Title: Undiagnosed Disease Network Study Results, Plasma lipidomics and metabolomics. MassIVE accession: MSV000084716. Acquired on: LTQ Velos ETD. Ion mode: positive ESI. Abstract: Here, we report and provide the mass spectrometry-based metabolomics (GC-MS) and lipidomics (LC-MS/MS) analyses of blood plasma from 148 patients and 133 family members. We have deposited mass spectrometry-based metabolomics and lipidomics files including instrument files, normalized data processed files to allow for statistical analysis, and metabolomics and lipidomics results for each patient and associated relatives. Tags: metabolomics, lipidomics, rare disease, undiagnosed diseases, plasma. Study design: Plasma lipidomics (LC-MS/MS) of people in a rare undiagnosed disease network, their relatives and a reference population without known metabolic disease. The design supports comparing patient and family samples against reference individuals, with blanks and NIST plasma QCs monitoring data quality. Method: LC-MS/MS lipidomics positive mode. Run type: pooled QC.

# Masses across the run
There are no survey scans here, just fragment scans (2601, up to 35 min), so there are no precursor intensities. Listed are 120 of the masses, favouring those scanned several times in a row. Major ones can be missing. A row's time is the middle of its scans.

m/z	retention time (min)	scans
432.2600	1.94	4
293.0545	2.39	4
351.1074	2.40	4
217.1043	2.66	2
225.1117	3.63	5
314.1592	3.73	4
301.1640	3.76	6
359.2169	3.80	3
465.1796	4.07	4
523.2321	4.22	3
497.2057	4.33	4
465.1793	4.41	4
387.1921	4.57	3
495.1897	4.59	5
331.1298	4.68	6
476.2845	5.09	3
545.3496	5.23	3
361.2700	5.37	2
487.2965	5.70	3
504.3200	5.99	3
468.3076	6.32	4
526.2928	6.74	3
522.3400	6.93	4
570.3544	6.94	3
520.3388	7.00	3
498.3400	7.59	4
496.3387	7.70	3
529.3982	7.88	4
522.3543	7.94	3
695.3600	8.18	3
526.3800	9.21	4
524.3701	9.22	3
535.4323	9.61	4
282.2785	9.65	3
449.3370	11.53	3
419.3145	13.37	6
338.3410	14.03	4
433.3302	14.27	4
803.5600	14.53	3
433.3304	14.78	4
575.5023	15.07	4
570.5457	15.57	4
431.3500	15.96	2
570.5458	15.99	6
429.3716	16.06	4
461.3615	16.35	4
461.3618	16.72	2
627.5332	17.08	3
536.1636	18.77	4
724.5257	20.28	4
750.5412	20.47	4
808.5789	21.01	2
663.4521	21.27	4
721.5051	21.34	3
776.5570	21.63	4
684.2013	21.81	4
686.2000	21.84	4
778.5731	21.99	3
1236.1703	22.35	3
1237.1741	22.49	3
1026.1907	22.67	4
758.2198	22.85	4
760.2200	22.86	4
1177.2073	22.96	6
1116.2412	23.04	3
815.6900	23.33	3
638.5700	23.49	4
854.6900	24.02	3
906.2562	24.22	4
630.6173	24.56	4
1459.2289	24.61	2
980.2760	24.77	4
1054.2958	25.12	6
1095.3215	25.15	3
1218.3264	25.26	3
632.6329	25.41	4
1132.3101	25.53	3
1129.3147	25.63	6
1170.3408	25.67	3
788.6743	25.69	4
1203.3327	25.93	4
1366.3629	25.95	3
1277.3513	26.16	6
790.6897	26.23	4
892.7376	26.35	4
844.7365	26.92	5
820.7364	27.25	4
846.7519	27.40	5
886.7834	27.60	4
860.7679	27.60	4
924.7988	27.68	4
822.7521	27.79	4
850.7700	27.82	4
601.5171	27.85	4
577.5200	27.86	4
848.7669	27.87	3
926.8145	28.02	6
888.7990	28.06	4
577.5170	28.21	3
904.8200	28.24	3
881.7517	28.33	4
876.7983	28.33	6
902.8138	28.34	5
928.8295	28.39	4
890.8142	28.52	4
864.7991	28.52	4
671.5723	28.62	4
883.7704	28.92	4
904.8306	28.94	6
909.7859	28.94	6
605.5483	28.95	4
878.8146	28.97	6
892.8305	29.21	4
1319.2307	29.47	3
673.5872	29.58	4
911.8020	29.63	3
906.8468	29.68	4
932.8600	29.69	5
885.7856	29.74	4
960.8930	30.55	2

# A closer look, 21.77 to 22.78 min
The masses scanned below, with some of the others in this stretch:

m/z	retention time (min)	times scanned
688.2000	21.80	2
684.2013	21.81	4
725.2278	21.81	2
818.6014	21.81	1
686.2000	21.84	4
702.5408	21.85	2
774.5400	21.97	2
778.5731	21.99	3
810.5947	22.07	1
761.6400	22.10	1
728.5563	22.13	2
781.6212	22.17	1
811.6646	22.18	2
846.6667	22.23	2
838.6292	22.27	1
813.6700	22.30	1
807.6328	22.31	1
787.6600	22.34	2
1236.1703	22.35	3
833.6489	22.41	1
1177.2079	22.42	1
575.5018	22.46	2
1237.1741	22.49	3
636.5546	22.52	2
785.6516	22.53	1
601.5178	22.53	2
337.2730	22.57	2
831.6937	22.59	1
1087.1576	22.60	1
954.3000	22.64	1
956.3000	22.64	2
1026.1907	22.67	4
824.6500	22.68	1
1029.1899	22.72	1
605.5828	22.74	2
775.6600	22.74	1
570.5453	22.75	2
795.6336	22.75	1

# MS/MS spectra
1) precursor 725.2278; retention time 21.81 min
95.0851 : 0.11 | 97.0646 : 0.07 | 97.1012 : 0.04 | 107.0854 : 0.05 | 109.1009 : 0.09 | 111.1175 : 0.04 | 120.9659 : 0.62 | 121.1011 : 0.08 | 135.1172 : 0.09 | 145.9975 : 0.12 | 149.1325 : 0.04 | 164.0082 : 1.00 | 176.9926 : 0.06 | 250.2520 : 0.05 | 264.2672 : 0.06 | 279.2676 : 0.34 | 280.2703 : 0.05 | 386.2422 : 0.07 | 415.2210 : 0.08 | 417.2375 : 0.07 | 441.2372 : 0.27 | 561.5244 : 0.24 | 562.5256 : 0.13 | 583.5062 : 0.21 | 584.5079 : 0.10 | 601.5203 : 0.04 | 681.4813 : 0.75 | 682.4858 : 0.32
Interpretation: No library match. Formula: undetermined. Fragments with one fitting formula: 135.1172 C10H15+, 121.1011 C9H13+, 109.1009 C8H13+, 97.0646 C6H9O+, 95.0851 C7H11+.

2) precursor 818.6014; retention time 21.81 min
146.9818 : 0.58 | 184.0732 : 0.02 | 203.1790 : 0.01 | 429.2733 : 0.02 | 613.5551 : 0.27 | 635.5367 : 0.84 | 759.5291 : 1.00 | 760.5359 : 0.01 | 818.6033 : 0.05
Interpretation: Ion C46H86NNaO7P+, likely [M+Na]+ of C46H86NO7P; structure open. (p = 0.99). Class: Glycerophospholipids.
Peaks:
- 146.9818 = C2H5NaO4P+
- 613.5551 = C41H73O3+
- 759.5291 = C43H77NaO7P+ (C3H9N lost)
- 818.6033 = C46H86NNaO7P+ precursor

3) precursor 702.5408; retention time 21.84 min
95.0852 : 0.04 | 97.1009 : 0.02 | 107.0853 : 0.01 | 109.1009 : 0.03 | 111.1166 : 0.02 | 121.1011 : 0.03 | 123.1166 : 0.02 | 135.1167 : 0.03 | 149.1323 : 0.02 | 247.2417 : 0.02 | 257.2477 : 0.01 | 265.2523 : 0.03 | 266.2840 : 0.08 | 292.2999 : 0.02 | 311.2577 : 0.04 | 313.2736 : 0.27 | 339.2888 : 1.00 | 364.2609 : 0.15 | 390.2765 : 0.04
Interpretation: Ion C39H77NO7P+, likely [M+H]+ of C39H76NO7P; structure open. (p = 0.99). Class: Glycerophospholipids.
Peaks:
- 266.2840 = C18H36N+
- 311.2577 = C19H35O3+
- 313.2736 = C19H37O3+
- 339.2888 = C21H39O3+
- 364.2609 = C18H39NO4P+
- 390.2765 = C20H41NO4P+

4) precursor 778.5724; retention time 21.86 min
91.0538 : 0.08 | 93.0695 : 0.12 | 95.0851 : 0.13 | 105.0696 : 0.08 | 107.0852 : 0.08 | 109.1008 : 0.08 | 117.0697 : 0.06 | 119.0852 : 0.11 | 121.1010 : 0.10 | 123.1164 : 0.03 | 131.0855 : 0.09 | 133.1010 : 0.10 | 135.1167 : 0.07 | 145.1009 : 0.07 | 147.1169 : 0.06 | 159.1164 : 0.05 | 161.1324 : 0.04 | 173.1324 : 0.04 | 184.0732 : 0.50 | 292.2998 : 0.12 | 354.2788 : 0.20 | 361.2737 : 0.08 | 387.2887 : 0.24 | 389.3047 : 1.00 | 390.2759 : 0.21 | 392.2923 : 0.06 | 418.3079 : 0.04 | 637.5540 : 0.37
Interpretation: Composition C45H81NO7P+; not identified further. (p = 1.00). Class: Glycerophospholipids.
Peaks:
- 91.0538 = C7H7+
- 93.0695 = C7H9+
- 95.0851 = C7H11+
- 105.0696 = C8H9+
- 107.0852 = C8H11+
- 109.1008 = C8H13+
- 117.0697 = C9H9+
- 119.0852 = C9H11+
- 121.1010 = C9H13+
- 131.0855 = C10H11+
- 133.1010 = C10H13+
- 135.1167 = C10H15+
- 145.1009 = C11H13+
- 147.1169 = C11H15+
- 159.1164 = C12H15+
- 161.1324 = C12H17+
- 173.1324 = C13H17+
- 184.0732 = C5H15NO4P+
- 292.2998 = C20H38N+
- 354.2788 = C24H36NO+
- 361.2737 = C23H37O3+
- 387.2887 = C25H39O3+
- 389.3047 = C25H41O3+
- 390.2759 = C20H41NO4P+
- 392.2923 = C20H43NO4P+
- 637.5540 = C43H73O3+ (C2H8NO4P lost)

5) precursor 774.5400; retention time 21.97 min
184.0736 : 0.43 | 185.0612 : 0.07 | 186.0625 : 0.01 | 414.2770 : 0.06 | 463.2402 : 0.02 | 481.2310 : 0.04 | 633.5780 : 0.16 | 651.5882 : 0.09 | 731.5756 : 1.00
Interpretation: Ion formula probably C43H78NNaO7P+. A better scan would help confirm this. Some main peaks are unassigned, so the spectrum may be mixed.

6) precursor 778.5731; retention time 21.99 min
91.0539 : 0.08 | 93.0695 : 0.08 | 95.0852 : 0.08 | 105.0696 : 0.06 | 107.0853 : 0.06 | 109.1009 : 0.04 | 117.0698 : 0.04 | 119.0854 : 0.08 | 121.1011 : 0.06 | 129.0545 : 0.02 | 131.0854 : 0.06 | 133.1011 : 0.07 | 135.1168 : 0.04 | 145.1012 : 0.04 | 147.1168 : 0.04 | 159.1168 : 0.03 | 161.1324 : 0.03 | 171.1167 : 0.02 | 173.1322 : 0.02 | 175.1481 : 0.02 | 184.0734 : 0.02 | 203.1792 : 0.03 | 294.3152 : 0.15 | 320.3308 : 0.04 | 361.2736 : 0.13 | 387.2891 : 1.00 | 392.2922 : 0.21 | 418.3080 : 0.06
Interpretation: Composition C45H81NO7P+; not identified further. (p = 1.00).
Peaks:
- 91.0539 = C7H7+
- 93.0695 = C7H9+
- 95.0852 = C7H11+
- 105.0696 = C8H9+
- 107.0853 = C8H11+
- 109.1009 = C8H13+
- 119.0854 = C9H11+
- 121.1011 = C9H13+
- 131.0854 = C10H11+
- 133.1011 = C10H13+
- 135.1168 = C10H15+
- 145.1012 = C11H13+
- 147.1168 = C11H15+
- 294.3152 = C20H40N+
- 361.2736 = C23H37O3+
- 387.2891 = C25H39O3+
- 392.2922 = C20H43NO4P+

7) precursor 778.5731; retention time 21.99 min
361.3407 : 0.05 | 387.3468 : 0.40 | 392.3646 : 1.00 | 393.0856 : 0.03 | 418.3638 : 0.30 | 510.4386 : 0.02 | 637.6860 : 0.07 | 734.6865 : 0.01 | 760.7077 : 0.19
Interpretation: Ion formula probably C45H81NO7P+. A better scan would help confirm this. (p = 0.80).
Peaks:
- 387.3468 = C23H47O4+

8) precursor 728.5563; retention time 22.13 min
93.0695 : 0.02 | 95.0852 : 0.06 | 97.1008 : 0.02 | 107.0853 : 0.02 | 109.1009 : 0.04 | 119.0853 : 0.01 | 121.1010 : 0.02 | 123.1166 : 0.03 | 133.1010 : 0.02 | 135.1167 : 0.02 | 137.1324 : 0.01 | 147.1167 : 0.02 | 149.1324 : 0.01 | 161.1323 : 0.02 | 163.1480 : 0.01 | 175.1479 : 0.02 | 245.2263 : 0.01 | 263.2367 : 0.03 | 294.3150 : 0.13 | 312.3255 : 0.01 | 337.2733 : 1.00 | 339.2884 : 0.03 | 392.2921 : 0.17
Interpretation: Composition C41H79NO7P+; not identified further. (p = 1.00).
Peaks:
- 95.0852 = C7H11+
- 109.1009 = C8H13+
- 294.3150 = C20H40N+
- 337.2733 = C21H37O3+
- 392.2921 = C20H43NO4P+

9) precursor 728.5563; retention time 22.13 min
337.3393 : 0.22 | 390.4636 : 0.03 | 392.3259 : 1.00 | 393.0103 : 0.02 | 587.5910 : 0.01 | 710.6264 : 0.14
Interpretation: Ion formula probably C41H79NO7P+. A better scan would help confirm this.

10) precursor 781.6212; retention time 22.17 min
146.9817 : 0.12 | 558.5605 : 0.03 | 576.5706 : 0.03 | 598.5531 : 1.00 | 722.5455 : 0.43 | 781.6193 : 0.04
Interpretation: Ion C43H87N2NaO6P+, likely [M+Na]+ of C43H87N2O6P; structure open. (p = 0.95).
Peaks:
- 146.9817 = C2H5NaO4P+
- 722.5455 = C40H78NNaO6P+ (C3H9N lost)
- 781.6193 = C43H87N2NaO6P+ precursor

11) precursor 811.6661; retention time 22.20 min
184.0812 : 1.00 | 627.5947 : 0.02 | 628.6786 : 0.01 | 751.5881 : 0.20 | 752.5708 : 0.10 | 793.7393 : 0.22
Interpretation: Ion formula probably C47H92N2O6P+. A better scan would help confirm this.

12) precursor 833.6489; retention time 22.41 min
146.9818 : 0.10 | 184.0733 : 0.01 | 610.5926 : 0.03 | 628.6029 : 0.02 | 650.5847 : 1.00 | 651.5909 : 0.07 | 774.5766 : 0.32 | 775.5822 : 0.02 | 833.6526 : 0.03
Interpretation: Ion C47H91N2NaO6P+, likely [M+Na]+ of C47H91N2O6P; structure open. (p = 1.00).
Peaks:
- 146.9818 = C2H5NaO4P+
- 774.5766 = C44H82NNaO6P+ (C3H9N lost)
- 833.6526 = C47H91N2NaO6P+ precursor

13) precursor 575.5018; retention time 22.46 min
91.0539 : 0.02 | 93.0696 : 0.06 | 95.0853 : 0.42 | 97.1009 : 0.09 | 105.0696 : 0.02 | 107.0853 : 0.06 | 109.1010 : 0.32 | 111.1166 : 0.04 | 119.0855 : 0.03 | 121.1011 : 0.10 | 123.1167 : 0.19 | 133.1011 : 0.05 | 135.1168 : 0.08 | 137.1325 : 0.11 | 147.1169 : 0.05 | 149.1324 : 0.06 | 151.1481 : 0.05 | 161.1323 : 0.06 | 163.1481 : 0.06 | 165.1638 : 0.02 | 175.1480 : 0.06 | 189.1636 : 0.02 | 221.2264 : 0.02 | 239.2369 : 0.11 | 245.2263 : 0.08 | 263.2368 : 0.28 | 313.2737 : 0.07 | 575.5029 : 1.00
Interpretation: Composition C37H67O4+; not identified further. (p = 0.99).
Peaks:
- 91.0539 = C7H7+
- 93.0696 = C7H9+
- 95.0853 = C7H11+
- 97.1009 = C7H13+
- 105.0696 = C8H9+
- 107.0853 = C8H11+
- 109.1010 = C8H13+
- 111.1166 = C8H15+
- 119.0855 = C9H11+
- 121.1011 = C9H13+
- 123.1167 = C9H15+
- 133.1011 = C10H13+
- 135.1168 = C10H15+
- 137.1325 = C10H17+
- 147.1169 = C11H15+
- 149.1324 = C11H17+
- 151.1481 = C11H19+
- 161.1323 = C12H17+
- 163.1481 = C12H19+
- 165.1638 = C12H21+
- 175.1480 = C13H19+
- 189.1636 = C14H21+
- 221.2264 = C16H29+
- 239.2369 = C16H31O+
- 245.2263 = C18H29+
- 263.2368 = C18H31O+
- 313.2737 = C19H37O3+
- 575.5029 = C37H67O4+ precursor

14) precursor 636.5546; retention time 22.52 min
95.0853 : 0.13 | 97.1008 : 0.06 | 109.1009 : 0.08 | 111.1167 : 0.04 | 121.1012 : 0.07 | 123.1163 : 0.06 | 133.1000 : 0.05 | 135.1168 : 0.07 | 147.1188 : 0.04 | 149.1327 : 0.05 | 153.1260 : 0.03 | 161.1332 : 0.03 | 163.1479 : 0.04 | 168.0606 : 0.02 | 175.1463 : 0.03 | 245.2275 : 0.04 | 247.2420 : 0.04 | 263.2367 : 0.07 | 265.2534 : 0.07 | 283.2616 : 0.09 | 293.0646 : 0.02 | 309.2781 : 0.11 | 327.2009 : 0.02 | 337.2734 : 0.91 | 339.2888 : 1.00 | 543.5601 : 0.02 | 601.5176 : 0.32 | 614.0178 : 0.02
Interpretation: [M+NH4]+ of DG 18:1_18:2, C39H70O5 (rule-based lipid annotation).
Peaks:
- 95.0853 = C7H11+
- 97.1008 = C7H13+
- 109.1009 = C8H13+
- 121.1012 = C9H13+
- 123.1163 = C9H15+
- 133.1000 = C10H13+
- 135.1168 = C10H15+
- 149.1327 = C11H17+
- 263.2367 = C18H31O+
- 283.2616 = C18H35O2+
- 309.2781 = C20H37O2+
- 337.2734 = C21H37O3+
- 339.2888 = C21H39O3+
- 601.5176 = C39H69O4+ (H2O + NH3 lost)

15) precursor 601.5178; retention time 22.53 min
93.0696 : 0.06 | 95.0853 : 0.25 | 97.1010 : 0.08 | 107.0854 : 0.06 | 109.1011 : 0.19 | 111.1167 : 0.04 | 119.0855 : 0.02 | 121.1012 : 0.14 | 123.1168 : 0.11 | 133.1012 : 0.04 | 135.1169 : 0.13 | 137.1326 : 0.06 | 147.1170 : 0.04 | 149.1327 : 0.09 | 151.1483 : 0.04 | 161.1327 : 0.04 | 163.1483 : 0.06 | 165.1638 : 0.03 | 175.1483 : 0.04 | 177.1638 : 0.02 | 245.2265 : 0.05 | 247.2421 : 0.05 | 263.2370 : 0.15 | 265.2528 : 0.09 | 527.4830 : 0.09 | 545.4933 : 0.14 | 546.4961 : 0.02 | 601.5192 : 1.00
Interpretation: Comes out with scan 14, and together they fit one molecule, C39H70O5, as [M+NH4]+ there and [M+H-H2O]+ here. So this ion is probably C39H69O4+.
Peaks:
- 93.0696 = C7H9+
- 95.0853 = C7H11+
- 97.1010 = C7H13+
- 107.0854 = C8H11+
- 109.1011 = C8H13+
- 111.1167 = C8H15+
- 119.0855 = C9H11+
- 121.1012 = C9H13+
- 123.1168 = C9H15+
- 133.1012 = C10H13+
- 135.1169 = C10H15+
- 137.1326 = C10H17+
- 147.1170 = C11H15+
- 149.1327 = C11H17+
- 151.1483 = C11H19+
- 161.1327 = C12H17+
- 163.1483 = C12H19+
- 165.1638 = C12H21+
- 175.1483 = C13H19+
- 177.1638 = C13H21+
- 245.2265 = C18H29+
- 247.2421 = C18H31+
- 263.2370 = C18H31O+
- 265.2528 = C18H33O+
- 527.4830 = C36H63O2+ (C3H6O2 lost)
- 545.4933 = C36H65O3+ (C3H4O lost)
- 601.5192 = C39H69O4+ precursor

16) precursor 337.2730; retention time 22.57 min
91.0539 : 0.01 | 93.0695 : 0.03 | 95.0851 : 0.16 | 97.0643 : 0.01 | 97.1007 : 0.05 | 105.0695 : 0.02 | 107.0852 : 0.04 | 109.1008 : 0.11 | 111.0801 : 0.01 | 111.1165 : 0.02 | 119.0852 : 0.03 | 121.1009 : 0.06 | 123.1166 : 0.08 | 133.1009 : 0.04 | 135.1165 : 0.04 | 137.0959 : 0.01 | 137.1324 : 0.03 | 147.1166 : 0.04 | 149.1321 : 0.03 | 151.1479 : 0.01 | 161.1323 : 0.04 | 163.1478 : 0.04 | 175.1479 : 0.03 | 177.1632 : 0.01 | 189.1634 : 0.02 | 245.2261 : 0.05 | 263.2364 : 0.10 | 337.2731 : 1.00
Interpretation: Composition C21H37O3+; not identified further. (p = 1.00).
Peaks:
- 91.0539 = C7H7+
- 93.0695 = C7H9+
- 95.0851 = C7H11+
- 97.0643 = C6H9O+
- 97.1007 = C7H13+
- 105.0695 = C8H9+
- 107.0852 = C8H11+
- 109.1008 = C8H13+
- 111.0801 = C7H11O+
- 111.1165 = C8H15+
- 119.0852 = C9H11+
- 121.1009 = C9H13+
- 123.1166 = C9H15+
- 133.1009 = C10H13+
- 135.1165 = C10H15+
- 137.0959 = C9H13O+
- 137.1324 = C10H17+
- 147.1166 = C11H15+ (C10H22O3 lost)
- 149.1321 = C11H17+ (C10H20O3 lost)
- 151.1479 = C11H19+ (C10H18O3 lost)
- 161.1323 = C12H17+ (C9H20O3 lost)
- 163.1478 = C12H19+ (C9H18O3 lost)
- 175.1479 = C13H19+ (C8H18O3 lost)
- 177.1632 = C13H21+ (C8H16O3 lost)
- 189.1634 = C14H21+ (C7H16O3 lost)
- 245.2261 = C18H29+ (C3H8O3 lost)
- 263.2364 = C18H31O+ (C3H6O2 lost)
- 337.2731 = C21H37O3+ precursor

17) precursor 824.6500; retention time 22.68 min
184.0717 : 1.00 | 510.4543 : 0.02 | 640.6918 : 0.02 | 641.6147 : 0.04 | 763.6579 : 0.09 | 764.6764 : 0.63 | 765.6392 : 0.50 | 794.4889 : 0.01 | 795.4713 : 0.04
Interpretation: Level 3: PC O-40:4 | C48H90NO7P | [M+H]+.
Peaks:
- 765.6392 = C46H88NO5P+•

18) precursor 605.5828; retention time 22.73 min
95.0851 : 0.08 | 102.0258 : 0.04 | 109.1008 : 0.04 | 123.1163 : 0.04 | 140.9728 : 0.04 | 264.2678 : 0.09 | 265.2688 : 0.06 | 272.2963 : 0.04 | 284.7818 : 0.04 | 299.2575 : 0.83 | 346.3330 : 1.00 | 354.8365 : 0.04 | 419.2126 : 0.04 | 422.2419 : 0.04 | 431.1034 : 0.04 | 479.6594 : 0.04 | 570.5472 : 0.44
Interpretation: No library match. Formula: undetermined. Precursor loses H2O + NH3 to 570.5472. Fragments with one fitting formula: 95.0851 C7H11+.

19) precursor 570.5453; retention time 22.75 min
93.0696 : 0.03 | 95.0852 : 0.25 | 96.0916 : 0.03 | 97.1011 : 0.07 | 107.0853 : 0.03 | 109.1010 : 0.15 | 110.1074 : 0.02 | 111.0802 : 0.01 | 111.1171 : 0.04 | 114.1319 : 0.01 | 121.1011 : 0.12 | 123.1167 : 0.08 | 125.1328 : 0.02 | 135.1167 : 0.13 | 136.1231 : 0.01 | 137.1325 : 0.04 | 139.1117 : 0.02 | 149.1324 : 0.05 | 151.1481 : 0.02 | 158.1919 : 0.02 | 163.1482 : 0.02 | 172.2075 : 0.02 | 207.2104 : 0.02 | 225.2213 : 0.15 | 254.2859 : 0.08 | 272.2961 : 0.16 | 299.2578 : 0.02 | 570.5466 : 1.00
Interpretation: Ion formula probably C35H72NO4+. A better scan would help confirm this. (p = 0.74).
Peaks:
- 93.0696 = C7H9+
- 95.0852 = C7H11+
- 97.1011 = C7H13+
- 107.0853 = C8H11+
- 109.1010 = C8H13+
- 111.0802 = C7H11O+
- 111.1171 = C8H15+
- 121.1011 = C9H13+
- 123.1167 = C9H15+
- 125.1328 = C9H17+
- 135.1167 = C10H15+
- 137.1325 = C10H17+
- 139.1117 = C9H15O+
- 149.1324 = C11H17+
- 151.1481 = C11H19+
- 163.1482 = C12H19+
- 207.2104 = C15H27+
- 225.2213 = C15H29O+
- 299.2578 = C18H35O3+
- 570.5466 = C35H72NO4+ precursor

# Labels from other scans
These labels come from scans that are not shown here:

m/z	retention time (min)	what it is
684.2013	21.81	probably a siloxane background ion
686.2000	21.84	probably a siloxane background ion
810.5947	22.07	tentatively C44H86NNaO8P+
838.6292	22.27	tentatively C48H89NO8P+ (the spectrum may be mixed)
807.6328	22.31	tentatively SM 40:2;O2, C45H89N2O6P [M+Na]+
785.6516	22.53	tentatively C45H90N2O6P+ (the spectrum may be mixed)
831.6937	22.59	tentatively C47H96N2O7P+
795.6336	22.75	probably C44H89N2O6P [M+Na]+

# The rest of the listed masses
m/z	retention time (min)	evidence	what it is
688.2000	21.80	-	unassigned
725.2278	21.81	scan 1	unassigned
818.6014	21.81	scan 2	probably C46H86NO7P [M+Na]+
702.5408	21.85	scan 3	probably C39H76NO7P [M+H]+
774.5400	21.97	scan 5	tentatively C43H78NNaO7P+ (the spectrum may be mixed)
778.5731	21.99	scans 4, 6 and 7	C45H81NO7P+
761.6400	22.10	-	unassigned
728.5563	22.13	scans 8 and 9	C41H79NO7P+
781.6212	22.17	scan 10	probably C43H87N2O6P [M+Na]+
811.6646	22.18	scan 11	tentatively C47H92N2O6P+
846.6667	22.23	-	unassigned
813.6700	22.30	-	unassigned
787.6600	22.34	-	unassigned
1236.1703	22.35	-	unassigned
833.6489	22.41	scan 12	probably C47H91N2O6P [M+Na]+
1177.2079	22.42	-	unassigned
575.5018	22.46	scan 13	C37H67O4+
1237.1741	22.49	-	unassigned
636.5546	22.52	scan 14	DG 18:1_18:2, C39H70O5 [M+NH4]+
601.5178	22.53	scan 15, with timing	probably [M+H-H2O]+ of the molecule that gives 636.5546 (DG 18:1_18:2)
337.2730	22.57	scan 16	C21H37O3+
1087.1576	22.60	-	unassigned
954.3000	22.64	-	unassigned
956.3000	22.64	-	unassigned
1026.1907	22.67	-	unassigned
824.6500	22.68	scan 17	PC O-40:4, C48H90NO7P [M+H]+
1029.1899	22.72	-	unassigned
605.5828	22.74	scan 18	unassigned
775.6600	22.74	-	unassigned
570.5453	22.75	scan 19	tentatively C35H72NO4+

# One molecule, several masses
- At 22.52 min, 2 masses probably come from one molecule, DG 18:1_18:2 (C39H70O5): 636.5546 [M+NH4]+ and 601.5178 [M+H-H2O]+.